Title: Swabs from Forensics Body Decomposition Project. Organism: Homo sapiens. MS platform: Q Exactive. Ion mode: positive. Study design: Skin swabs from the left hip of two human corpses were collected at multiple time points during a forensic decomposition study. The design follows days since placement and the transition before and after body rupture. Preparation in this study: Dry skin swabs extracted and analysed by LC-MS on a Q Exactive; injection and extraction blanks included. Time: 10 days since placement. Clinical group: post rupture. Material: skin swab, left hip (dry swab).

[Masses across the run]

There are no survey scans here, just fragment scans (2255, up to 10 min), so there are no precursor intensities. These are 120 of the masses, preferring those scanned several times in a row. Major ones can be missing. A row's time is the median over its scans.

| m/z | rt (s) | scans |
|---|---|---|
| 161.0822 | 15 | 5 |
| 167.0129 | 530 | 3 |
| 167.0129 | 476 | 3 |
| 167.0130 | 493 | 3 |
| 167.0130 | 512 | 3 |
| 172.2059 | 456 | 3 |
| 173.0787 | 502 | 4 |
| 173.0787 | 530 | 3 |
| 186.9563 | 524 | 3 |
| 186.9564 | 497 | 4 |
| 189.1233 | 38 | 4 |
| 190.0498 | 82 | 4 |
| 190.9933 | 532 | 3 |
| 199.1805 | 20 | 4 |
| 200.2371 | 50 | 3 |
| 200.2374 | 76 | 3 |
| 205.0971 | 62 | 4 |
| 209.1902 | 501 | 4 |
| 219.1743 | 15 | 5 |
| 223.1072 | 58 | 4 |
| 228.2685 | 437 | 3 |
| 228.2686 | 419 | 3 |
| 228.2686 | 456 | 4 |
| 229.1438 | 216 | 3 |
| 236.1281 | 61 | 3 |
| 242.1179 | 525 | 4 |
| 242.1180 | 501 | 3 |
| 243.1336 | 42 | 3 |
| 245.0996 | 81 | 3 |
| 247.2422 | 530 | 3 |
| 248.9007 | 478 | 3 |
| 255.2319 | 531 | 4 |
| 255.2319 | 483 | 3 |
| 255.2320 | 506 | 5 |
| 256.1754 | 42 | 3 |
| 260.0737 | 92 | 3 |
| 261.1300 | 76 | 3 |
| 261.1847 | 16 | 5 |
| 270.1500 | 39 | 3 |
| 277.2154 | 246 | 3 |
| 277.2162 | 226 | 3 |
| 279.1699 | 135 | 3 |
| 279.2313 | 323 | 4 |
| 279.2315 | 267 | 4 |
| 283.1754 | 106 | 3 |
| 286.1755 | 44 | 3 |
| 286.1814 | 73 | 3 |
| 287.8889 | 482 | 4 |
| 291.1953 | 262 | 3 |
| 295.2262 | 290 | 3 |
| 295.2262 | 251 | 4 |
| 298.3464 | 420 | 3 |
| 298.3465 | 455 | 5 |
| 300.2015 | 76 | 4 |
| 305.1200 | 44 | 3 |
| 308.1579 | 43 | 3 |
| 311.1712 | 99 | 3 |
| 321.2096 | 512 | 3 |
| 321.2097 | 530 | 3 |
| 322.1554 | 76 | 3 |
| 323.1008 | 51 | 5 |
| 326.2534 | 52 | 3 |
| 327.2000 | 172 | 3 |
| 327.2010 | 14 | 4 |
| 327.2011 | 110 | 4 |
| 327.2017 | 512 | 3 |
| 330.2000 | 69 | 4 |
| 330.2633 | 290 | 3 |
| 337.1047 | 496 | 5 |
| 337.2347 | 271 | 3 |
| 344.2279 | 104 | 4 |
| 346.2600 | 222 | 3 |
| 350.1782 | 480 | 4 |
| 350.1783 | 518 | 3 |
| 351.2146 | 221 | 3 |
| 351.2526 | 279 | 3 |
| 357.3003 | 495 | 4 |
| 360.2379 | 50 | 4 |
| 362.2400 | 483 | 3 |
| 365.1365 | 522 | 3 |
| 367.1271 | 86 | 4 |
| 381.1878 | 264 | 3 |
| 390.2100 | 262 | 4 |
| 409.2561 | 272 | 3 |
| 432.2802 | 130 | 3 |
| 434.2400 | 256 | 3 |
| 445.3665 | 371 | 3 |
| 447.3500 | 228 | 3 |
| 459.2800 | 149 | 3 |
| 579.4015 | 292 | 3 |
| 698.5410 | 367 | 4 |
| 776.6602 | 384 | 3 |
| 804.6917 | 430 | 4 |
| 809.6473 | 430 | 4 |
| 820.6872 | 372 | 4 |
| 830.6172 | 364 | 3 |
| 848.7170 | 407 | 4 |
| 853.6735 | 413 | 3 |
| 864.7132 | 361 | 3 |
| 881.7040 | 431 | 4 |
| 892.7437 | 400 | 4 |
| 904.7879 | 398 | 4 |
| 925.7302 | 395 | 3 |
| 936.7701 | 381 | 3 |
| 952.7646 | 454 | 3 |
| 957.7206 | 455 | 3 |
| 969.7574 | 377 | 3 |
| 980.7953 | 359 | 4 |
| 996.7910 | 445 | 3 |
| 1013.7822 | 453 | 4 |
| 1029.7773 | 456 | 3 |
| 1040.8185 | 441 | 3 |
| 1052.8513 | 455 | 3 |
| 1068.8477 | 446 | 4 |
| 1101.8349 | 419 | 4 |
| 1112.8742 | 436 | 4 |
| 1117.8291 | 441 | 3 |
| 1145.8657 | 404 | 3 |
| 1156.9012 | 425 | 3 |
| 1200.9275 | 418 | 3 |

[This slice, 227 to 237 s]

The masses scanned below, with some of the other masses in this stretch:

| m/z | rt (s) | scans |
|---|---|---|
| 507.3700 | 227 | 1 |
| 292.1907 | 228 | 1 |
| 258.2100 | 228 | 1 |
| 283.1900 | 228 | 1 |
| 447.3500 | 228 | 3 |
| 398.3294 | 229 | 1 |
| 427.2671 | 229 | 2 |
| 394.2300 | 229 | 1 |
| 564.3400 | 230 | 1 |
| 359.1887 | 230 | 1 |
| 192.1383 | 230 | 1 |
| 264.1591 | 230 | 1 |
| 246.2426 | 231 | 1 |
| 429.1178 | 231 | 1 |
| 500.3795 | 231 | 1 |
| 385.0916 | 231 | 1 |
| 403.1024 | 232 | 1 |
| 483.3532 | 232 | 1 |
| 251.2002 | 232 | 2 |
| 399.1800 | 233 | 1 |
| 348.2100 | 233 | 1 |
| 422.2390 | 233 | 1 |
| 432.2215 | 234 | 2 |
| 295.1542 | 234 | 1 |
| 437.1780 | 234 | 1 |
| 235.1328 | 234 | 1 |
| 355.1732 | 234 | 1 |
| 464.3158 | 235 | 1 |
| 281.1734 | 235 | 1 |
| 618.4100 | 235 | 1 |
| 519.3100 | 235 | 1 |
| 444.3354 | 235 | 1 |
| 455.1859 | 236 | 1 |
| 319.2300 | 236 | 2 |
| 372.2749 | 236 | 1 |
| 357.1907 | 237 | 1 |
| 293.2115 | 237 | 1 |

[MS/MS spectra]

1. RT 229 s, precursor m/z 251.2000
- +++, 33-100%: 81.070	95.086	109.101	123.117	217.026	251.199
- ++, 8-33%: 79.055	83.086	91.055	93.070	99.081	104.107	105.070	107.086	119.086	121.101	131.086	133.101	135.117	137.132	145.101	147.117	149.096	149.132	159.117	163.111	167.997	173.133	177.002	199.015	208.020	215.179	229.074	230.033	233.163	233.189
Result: Ion formula C16H27O2+; adduct and structure open. Estimated probability 1.00. Likely class: Fatty Acyls.
Fragment ions:
- 79.055: C6H7+ (loss of C10H20O2)
- 81.070: C6H9+ (loss of C10H18O2)
- 83.086: C6H11+ (loss of C10H16O2)
- 91.055: C7H7+ (loss of C9H20O2)
- 93.070: C7H9+ (loss of C9H18O2)
- 95.086: C7H11+ (loss of C9H16O2)
- 99.081: C6H11O+ (loss of C10H16O)
- 105.070: C8H9+ (loss of C8H18O2)
- 107.086: C8H11+ (loss of C8H16O2)
- 109.101: C8H13+ (loss of C8H14O2)
- 119.086: C9H11+ (loss of C7H16O2)
- 121.101: C9H13+ (loss of C7H14O2)
- 123.117: C9H15+ (loss of C7H12O2)
- 131.086: C10H11+
- 135.117: C10H15+ (loss of C6H12O2)
- 137.132: C10H17+ (loss of C6H10O2)
- 147.117: C11H15+ (loss of C5H12O2)
- 149.096: C10H13O+ (loss of C6H14O)
- 149.132: C11H17+ (loss of C5H10O2)
- 163.111: C11H15O+ (loss of C5H12O)
- 173.133: C13H17+
- 215.179: C16H23+ (loss of 2 H2O)
- 233.189: C16H25O+ (loss of H2O)
- 251.199: precursor

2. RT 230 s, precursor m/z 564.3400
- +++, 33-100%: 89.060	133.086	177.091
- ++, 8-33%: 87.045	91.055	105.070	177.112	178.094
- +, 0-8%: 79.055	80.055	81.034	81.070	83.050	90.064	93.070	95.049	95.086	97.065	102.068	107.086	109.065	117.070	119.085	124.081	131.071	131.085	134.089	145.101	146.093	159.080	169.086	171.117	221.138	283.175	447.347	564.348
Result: Small ions: 131.085 C10H11+, 105.070 C8H9+, 91.055 C7H7+, 89.060 C4H9O2+, 87.045 C4H7O2+, 83.050 C5H7O+, 81.070 C6H9+, 81.034 C5H5O+, 79.055 C6H7+. Possible markers: 91.055 (benzyl or tropylium), 89.060 (polyethylene glycol unit). Ranked ion formulas (unconfirmed): C27H50NO11+, score 0.12. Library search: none.

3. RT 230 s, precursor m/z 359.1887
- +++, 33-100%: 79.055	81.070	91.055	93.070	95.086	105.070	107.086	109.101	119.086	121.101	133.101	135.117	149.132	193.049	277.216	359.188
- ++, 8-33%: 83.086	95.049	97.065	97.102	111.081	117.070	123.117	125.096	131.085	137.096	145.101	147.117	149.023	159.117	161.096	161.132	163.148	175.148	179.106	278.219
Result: The ion is best explained as C18H31O5S+.
Fragment ions:
- 79.055: C6H7+
- 81.070: C6H9+
- 83.086: C6H11+
- 91.055: C7H7+
- 93.070: C7H9+
- 95.049: C6H7O+
- 95.086: C7H11+
- 97.065: C6H9O+
- 97.102: C7H13+
- 105.070: C8H9+
- 107.086: C8H11+
- 109.101: C8H13+
- 111.081: C7H11O+
- 117.070: C9H9+
- 119.086: C9H11+
- 121.101: C9H13+
- 123.117: C9H15+
- 125.096: C8H13O+
- 131.085: C10H11+
- 135.117: C10H15+
- 137.096: C9H13O+
- 145.101: C11H13+
- 147.117: C11H15+
- 149.023: C8H5O3+
- 149.132: C11H17+
- 159.117: C12H15+
- 161.096: C11H13O+
- 161.132: C12H17+ (loss of C6H14O5S)
- 163.148: C12H19+ (loss of C6H12O5S)
- 175.148: C13H19+ (loss of C5H12O5S)
- 179.106: C11H15O2+ (loss of C7H16O3S)
- 193.049: C10H9O4+
- 277.216: C18H29O2+ (loss of H2O3S)
- 359.188: precursor

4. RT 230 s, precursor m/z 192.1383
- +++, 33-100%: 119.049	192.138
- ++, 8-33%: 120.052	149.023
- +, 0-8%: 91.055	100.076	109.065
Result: Ion formula C12H18NO+; adduct and structure open. Estimated probability 1.00. Likely class: Benzene and substituted derivatives.
Fragment ions:
- 100.076: C5H10NO+ (loss of C7H8)
- 119.049: C8H7O+ (loss of C4H11N)
- 192.138: precursor

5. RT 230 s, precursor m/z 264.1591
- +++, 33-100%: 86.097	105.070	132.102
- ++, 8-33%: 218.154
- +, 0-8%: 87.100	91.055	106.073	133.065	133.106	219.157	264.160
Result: Likely formula C15H21NO3 ([M+H]+, ion C15H22NO3+). Estimated probability 0.99. Likely class: Carboxylic acids and derivatives.
Fragment ions:
- 86.097: C5H12N+ (loss of C10H10O3)
- 105.070: C8H9+ (loss of C7H13NO3)
- 132.102: C6H14NO2+ (loss of C9H8O)
- 218.154: C14H20NO+ (loss of CH2O2)
- 264.160: precursor

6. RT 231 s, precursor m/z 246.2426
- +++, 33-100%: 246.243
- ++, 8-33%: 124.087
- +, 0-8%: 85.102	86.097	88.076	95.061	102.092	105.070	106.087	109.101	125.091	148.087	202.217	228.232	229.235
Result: Ion formula C14H32NO2+; adduct and structure open. Estimated probability 1.00. Likely class: Fatty Acyls.
Fragment ions:
- 85.102: C6H13+ (loss of C8H19NO2)
- 109.101: C8H13+
- 202.217: C12H28NO+ (loss of C2H4O)
- 228.232: C14H30NO+ (loss of H2O)
- 246.243: precursor

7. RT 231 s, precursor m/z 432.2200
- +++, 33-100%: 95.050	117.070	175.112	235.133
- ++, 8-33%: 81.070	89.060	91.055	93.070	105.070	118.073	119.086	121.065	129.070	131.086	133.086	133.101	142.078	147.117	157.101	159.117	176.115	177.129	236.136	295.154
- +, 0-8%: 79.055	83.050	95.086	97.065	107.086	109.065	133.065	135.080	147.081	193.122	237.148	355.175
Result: Likely formula C20H30O9 ([M+NH4]+, ion C20H34NO9+). Estimated probability 0.99.
Fragment ions:
- 79.055: C6H7+
- 81.070: C6H9+
- 83.050: C5H7O+
- 89.060: C4H9O2+
- 91.055: C7H7+
- 93.070: C7H9+
- 95.050: C6H7O+
- 95.086: C7H11+
- 97.065: C6H9O+
- 105.070: C8H9+
- 107.086: C8H11+
- 109.065: C7H9O+
- 117.070: C9H9+
- 119.086: C9H11+
- 121.065: C8H9O+
- 129.070: C10H9+
- 131.086: C10H11+
- 133.065: C9H9O+
- 135.080: C9H11O+
- 147.081: C10H11O+
- 147.117: C11H15+
- 157.101: C12H13+
- 159.117: C12H15+
- 175.112: C12H15O+
- 193.122: C12H17O2+
- 235.133: C14H19O3+ (loss of C6H15NO6)
- 237.148: C14H21O3+ (loss of C6H13NO6)
- 295.154: C16H23O5+ (loss of C4H11NO4)
- 355.175: C18H27O7+ (loss of C2H7NO2)

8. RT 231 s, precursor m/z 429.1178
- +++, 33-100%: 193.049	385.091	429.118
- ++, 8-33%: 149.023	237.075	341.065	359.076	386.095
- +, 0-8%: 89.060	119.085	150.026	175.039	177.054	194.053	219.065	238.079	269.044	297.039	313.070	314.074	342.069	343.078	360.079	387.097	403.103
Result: [M+H]+ of C22H20O9; best candidate, uncertain: O=C1OCCOCCOC(=O)c2ccc(cc2)C(=O)OCCOC(=O)c2ccc1cc2. Estimated probability 0.50. Likely class: Carboxylic acids and derivatives.
Structure candidates for C22H20O9 [M+H]+, most likely first:
- 50% O=C1OCCOCCOC(=O)c2ccc(cc2)C(=O)OCCOC(=O)c2ccc1cc2
- 8% O=C1OCCOCCOC(=O)c2cccc(c2)C(=O)OCCOC(=O)c2cccc1c2
- 42% not listed
Fragment ions:
- 149.023: C8H5O3+
- 193.049: C10H9O4+
- 219.065: C12H11O4+
- 237.075: C12H13O5+ (loss of C10H8O4)
- 269.044: C15H9O5+ (loss of C7H12O4)
- 297.039: C16H9O6+ (loss of C6H12O3)
- 313.070: C17H13O6+ (loss of C5H8O3)
- 341.065: C18H13O7+ (loss of C4H8O2)
- 359.076: C18H15O8+ (loss of C4H6O)
- 385.091: C20H17O8+ (loss of C2H4O)
- 429.118: precursor

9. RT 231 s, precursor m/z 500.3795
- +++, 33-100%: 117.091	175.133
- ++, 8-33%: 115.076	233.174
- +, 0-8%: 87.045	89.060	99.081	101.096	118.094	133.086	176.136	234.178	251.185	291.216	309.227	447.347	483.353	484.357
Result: [M+NH4]+ of C24H50O9, probably PPG (8), CC(O)COC(C)COC(C)COC(C)COC(C)COC(C)COC(C)COC(C)CO. Estimated probability 0.76. Likely class: Organooxygen compounds.
Structure candidates for C24H50O9 [M+NH4]+, most likely first:
- 76% PPG (8), CC(O)COC(C)COC(C)COC(C)COC(C)COC(C)COC(C)COC(C)CO
- 5% OCCCOCCCOCCCOCCCOCCCOCCCOCCCOCCCO
- 4% CC(O)COC(C)COC(C)COC(C)COCC(C)OCC(C)OCC(C)OCC(C)O
- 15% not listed
Fragment ions:
- 89.060: C4H9O2+ (piece *COC(C)CO)
- 115.076: C6H11O2+
- 117.091: C6H13O2+
- 175.133: C9H19O3+
- 233.174: C12H25O4+
- 483.353: C24H51O9+ (loss of NH3)

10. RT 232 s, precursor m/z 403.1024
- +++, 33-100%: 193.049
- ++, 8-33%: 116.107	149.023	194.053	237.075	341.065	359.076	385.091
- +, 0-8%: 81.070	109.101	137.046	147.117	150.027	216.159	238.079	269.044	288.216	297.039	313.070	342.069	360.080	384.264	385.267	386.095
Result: [M+H]+ of C20H18O9; best candidate, uncertain: O=C(O)c1ccc(C(=O)OCCOC(=O)c2ccc(C(=O)OCCO)cc2)cc1. Estimated probability 0.56. Likely class: Benzene and substituted derivatives.
Structure candidates for C20H18O9 [M+H]+, most likely first:
- 56% O=C(O)c1ccc(C(=O)OCCOC(=O)c2ccc(C(=O)OCCO)cc2)cc1
- 3% O=C(O)c1ccc(C(=O)OCCOCCOC(=O)c2ccc(C(=O)O)cc2)cc1
- 41% not listed
Fragment ions:
- 149.023: C8H5O3+
- 193.049: C10H9O4+
- 237.075: C12H13O5+ (loss of C8H6O4)
- 341.065: C18H13O7+ (loss of C2H6O2)
- 359.076: C18H15O8+ (loss of C2H4O)
- 385.091: C20H17O8+ (loss of H2O)

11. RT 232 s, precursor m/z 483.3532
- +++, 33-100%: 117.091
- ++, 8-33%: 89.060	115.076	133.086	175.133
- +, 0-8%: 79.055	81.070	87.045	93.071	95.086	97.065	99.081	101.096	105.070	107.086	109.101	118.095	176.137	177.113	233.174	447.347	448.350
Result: Elutes with scan 9, and the two masses fit one molecule, C24H50O9, as [M+NH4]+ there and [M+H]+ here. [M+H]+ of C24H50O9; best candidate, uncertain: PPG (8), CC(O)COC(C)COC(C)COC(C)COC(C)COC(C)COC(C)COC(C)CO. Estimated probability 0.61. Likely class: Organooxygen compounds.
Structure candidates for C24H50O9 [M+H]+, most likely first:
- 61% PPG (8), CC(O)COC(C)COC(C)COC(C)COC(C)COC(C)COC(C)COC(C)CO
- 3% OCCCOCCCOCCCOCCCOCCCOCCCOCCCOCCCO
- 3% CC(O)COC(C)COC(C)COC(C)COCC(C)OCC(C)OCC(C)OCC(C)O
- 33% not listed
Fragment ions:
- 81.070: C6H9+
- 87.045: C4H7O2+
- 89.060: C4H9O2+
- 99.081: C6H11O+
- 115.076: C6H11O2+
- 117.091: C6H13O2+
- 175.133: C9H19O3+
- 233.174: C12H25O4+

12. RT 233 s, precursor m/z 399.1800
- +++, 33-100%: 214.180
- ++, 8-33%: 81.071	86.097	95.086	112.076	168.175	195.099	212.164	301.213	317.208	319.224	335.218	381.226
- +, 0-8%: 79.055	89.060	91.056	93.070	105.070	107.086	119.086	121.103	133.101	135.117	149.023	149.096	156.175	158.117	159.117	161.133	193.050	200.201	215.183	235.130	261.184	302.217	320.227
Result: Losses from the precursor: SO3 to 319.224. Small ions: 168.175 C11H22N+, 161.133 C12H17+, 159.117 C12H15+, 156.175 C10H22N+, 135.117 C10H15+, 119.086 C9H11+, 107.086 C8H11+, 105.070 C8H9+, 95.086 C7H11+, 93.070 C7H9+, 89.060 C4H9O2+, 86.097 C5H12N+, 81.071 C6H9+, 79.055 C6H7+. Formula: undetermined. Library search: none.

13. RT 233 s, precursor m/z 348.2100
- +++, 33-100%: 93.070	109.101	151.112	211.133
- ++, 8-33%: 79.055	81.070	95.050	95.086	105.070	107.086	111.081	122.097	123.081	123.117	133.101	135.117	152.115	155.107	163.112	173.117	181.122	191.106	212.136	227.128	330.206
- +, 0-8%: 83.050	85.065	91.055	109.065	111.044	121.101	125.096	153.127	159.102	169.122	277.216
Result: Small ions: 135.117 C10H15+, 123.117 C9H15+, 122.097 C8H12N+, 121.101 C9H13+, 109.101 C8H13+, 107.086 C8H11+, 105.070 C8H9+, 95.086 C7H11+, 95.050 C6H7O+, 93.070 C7H9+, 91.055 C7H7+, 85.065 C5H9O+, 83.050 C5H7O+, 81.070 C6H9+, 79.055 C6H7+. Formula: undetermined. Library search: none.

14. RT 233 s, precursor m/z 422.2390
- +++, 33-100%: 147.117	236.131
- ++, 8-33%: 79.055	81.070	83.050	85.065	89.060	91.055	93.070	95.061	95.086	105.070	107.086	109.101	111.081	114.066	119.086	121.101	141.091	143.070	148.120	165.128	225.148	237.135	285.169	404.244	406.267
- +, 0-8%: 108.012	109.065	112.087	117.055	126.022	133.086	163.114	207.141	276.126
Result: Likely formula C19H32O9 ([M+NH4]+, ion C19H36NO9+). Estimated probability 0.90.
Fragment ions:
- 79.055: C6H7+
- 81.070: C6H9+
- 83.050: C5H7O+
- 85.065: C5H9O+
- 89.060: C4H9O2+
- 91.055: C7H7+
- 93.070: C7H9+
- 95.086: C7H11+
- 105.070: C8H9+
- 107.086: C8H11+
- 109.065: C7H9O+
- 109.101: C8H13+
- 111.081: C7H11O+
- 117.055: C5H9O3+
- 119.086: C9H11+
- 121.101: C9H13+
- 141.091: C8H13O2+
- 143.070: C7H11O3+
- 147.117: C11H15+
- 165.128: C11H17O+
- 225.148: C13H21O3+ (loss of C6H15NO6)
- 285.169: C15H25O5+ (loss of C4H11NO4)

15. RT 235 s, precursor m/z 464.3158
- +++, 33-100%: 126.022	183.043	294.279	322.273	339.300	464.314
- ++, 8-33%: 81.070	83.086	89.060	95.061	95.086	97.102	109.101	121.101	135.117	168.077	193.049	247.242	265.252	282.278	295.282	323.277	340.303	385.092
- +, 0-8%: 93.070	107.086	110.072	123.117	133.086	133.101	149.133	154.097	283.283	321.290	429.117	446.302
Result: Small ions: 168.077 C7H10N3O2+, 154.097 C7H12N3O+, 149.133 C11H17+, 135.117 C10H15+, 123.117 C9H15+, 121.101 C9H13+, 109.101 C8H13+, 107.086 C8H11+, 97.102 C7H13+, 95.086 C7H11+, 95.061 C5H7N2+, 93.070 C7H9+, 89.060 C4H9O2+, 83.086 C6H11+, 81.070 C6H9+. Formula: undetermined. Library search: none.

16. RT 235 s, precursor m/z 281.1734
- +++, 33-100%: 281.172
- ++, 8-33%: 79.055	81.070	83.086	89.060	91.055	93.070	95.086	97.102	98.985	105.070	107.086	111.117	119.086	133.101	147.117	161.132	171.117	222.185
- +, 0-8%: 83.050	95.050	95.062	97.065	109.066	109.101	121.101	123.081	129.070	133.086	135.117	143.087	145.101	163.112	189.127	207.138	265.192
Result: Losses from the precursor: C6H10O4 to 135.117. Small ions: 161.132 C12H17+, 147.117 C11H15+, 145.101 C11H13+, 135.117 C10H15+, 123.081 C8H11O+, 121.101 C9H13+, 119.086 C9H11+, 111.117 C8H15+, 109.101 C8H13+, 107.086 C8H11+, 105.070 C8H9+, 97.102 C7H13+, 97.065 C6H9O+, 95.086 C7H11+, 95.050 C6H7O+, 93.070 C7H9+, 91.055 C7H7+, 89.060 C4H9O2+, 83.086 C6H11+, 83.050 C5H7O+, 81.070 C6H9+, 79.055 C6H7+. Possible markers: 91.055 (benzyl or tropylium), 89.060 (polyethylene glycol unit). Formula: undetermined. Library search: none.

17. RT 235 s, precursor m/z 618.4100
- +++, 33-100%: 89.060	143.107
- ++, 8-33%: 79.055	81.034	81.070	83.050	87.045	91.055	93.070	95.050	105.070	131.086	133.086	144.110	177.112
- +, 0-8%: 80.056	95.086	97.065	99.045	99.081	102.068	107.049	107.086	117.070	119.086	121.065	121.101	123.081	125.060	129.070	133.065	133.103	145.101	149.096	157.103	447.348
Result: Small ions: 131.086 C10H11+, 119.086 C9H11+, 117.070 C9H9+, 105.070 C8H9+, 97.065 C6H9O+, 95.086 C7H11+, 95.050 C6H7O+, 93.070 C7H9+, 91.055 C7H7+, 89.060 C4H9O2+, 87.045 C4H7O2+, 83.050 C5H7O+, 81.070 C6H9+, 81.034 C5H5O+, 79.055 C6H7+. Possible markers: 89.060 (polyethylene glycol unit). Ranked ion formulas (unconfirmed): C32H61NO8P+, score 0.16. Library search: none.

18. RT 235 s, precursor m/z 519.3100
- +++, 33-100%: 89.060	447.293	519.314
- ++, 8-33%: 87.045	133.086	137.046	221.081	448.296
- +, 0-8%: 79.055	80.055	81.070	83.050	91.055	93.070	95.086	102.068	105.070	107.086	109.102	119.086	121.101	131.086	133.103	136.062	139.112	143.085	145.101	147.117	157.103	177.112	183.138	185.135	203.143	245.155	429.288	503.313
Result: Likely formula C24H48O10 ([M+Na]+, ion C24H48NaO10+). Estimated probability 0.89.
Structure candidates for C24H48O10 [M+Na]+, most likely first:
- 28% CCCCCCCOCCOCCOCCOCCOCCOCCOCCOCCC(=O)O
- 5% CCCCCCCCCCCC(=O)OCC(O)COCC(O)COCC(O)COCC(O)CO
- 4% CCCCCCC(OCC(O)CO)C(O)C(O)C(CCCCCCCC(=O)O)OCC(O)CO
- 63% not listed
Fragment ions:
- 79.055: C6H7+
- 81.070: C6H9+
- 83.050: C5H7O+
- 87.045: C4H7O2+
- 89.060: C4H9O2+
- 91.055: C7H7+
- 93.070: C7H9+
- 95.086: C7H11+
- 105.070: C8H9+
- 107.086: C8H11+
- 109.102: C8H13+
- 119.086: C9H11+
- 121.101: C9H13+
- 131.086: C10H11+
- 139.112: C9H15O+
- 143.085: C11H11+
- 145.101: C11H13+
- 147.117: C11H15+
- 177.112: C8H17O4+
- 183.138: C11H19O2+
- 203.143: C14H19O+
- 221.081: C12H13O4+
- 245.155: C16H21O2+
- 429.288: C23H41O7+
- 447.293: C21H44NaO8+ (loss of C3H4O2)
- 519.314: precursor

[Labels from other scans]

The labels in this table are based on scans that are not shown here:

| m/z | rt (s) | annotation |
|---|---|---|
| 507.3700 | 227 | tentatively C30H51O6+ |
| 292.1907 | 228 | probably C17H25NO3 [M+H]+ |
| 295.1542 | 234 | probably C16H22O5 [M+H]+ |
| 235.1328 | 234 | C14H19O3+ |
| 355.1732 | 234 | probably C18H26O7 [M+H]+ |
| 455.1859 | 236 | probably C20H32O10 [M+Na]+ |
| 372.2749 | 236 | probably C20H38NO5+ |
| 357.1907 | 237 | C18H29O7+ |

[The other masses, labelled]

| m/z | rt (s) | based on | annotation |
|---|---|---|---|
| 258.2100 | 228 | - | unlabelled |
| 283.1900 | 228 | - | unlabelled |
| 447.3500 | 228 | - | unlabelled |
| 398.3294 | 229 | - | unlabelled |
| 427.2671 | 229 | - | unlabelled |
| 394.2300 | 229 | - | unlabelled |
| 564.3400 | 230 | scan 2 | unlabelled |
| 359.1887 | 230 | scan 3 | C18H31O5S+ |
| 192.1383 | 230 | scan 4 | C12H18NO+ |
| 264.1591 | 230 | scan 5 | probably C15H21NO3 [M+H]+ |
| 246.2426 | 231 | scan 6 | C14H32NO2+ |
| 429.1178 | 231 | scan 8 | tentatively O=C1OCCOCCOC(=O)c2ccc(cc2)C(=O)OCCOC(=O)c2ccc1cc2, C22H20O9 [M+H]+, usually a lab contaminant |
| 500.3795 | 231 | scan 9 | likely PPG (8), C24H50O9 [M+NH4]+, usually a lab contaminant |
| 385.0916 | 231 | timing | probably [M+H-H2O]+ of the molecule that gives 403.1024 (C20H18O9), usually a lab contaminant |
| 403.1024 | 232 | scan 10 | tentatively O=C(O)c1ccc(C(=O)OCCOC(=O)c2ccc(C(=O)OCCO)cc2)cc1, C20H18O9 [M+H]+, usually a lab contaminant |
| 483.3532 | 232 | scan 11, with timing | probably [M+H]+ of the molecule that gives 500.3795 (likely PPG (8)), usually a lab contaminant |
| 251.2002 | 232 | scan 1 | C16H27O2+ |
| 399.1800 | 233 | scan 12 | unlabelled |
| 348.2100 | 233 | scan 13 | unlabelled |
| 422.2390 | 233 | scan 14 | probably C19H32O9 [M+NH4]+ |
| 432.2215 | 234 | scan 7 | probably C20H30O9 [M+NH4]+ |
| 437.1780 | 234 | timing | probably [M+Na]+ of the molecule that gives 432.2215 (C20H30O9) |
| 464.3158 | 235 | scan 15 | unlabelled |
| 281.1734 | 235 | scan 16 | unlabelled |
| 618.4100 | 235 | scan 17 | unlabelled |
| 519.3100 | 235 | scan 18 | probably C24H48O10 [M+Na]+ |
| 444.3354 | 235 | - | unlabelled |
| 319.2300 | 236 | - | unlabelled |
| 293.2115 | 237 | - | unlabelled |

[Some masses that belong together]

- At 231 s, 2 masses probably come from one molecule, likely PPG (8) (C24H50O9), usually a lab contaminant: 500.3795 [M+NH4]+ and 483.3532 [M+H]+.
- At 232 s, 2 masses probably come from one molecule, tentatively O=C(O)c1ccc(C(=O)OCCOC(=O)c2ccc(C(=O)OCCO)cc2)cc1 (C20H18O9), usually a lab contaminant: 403.1024 [M+H]+ and 385.0916 [M+H-H2O]+.
- At 234 s, 2 masses probably come from one molecule, C20H30O9: 432.2215 [M+NH4]+ and 437.1780 [M+Na]+.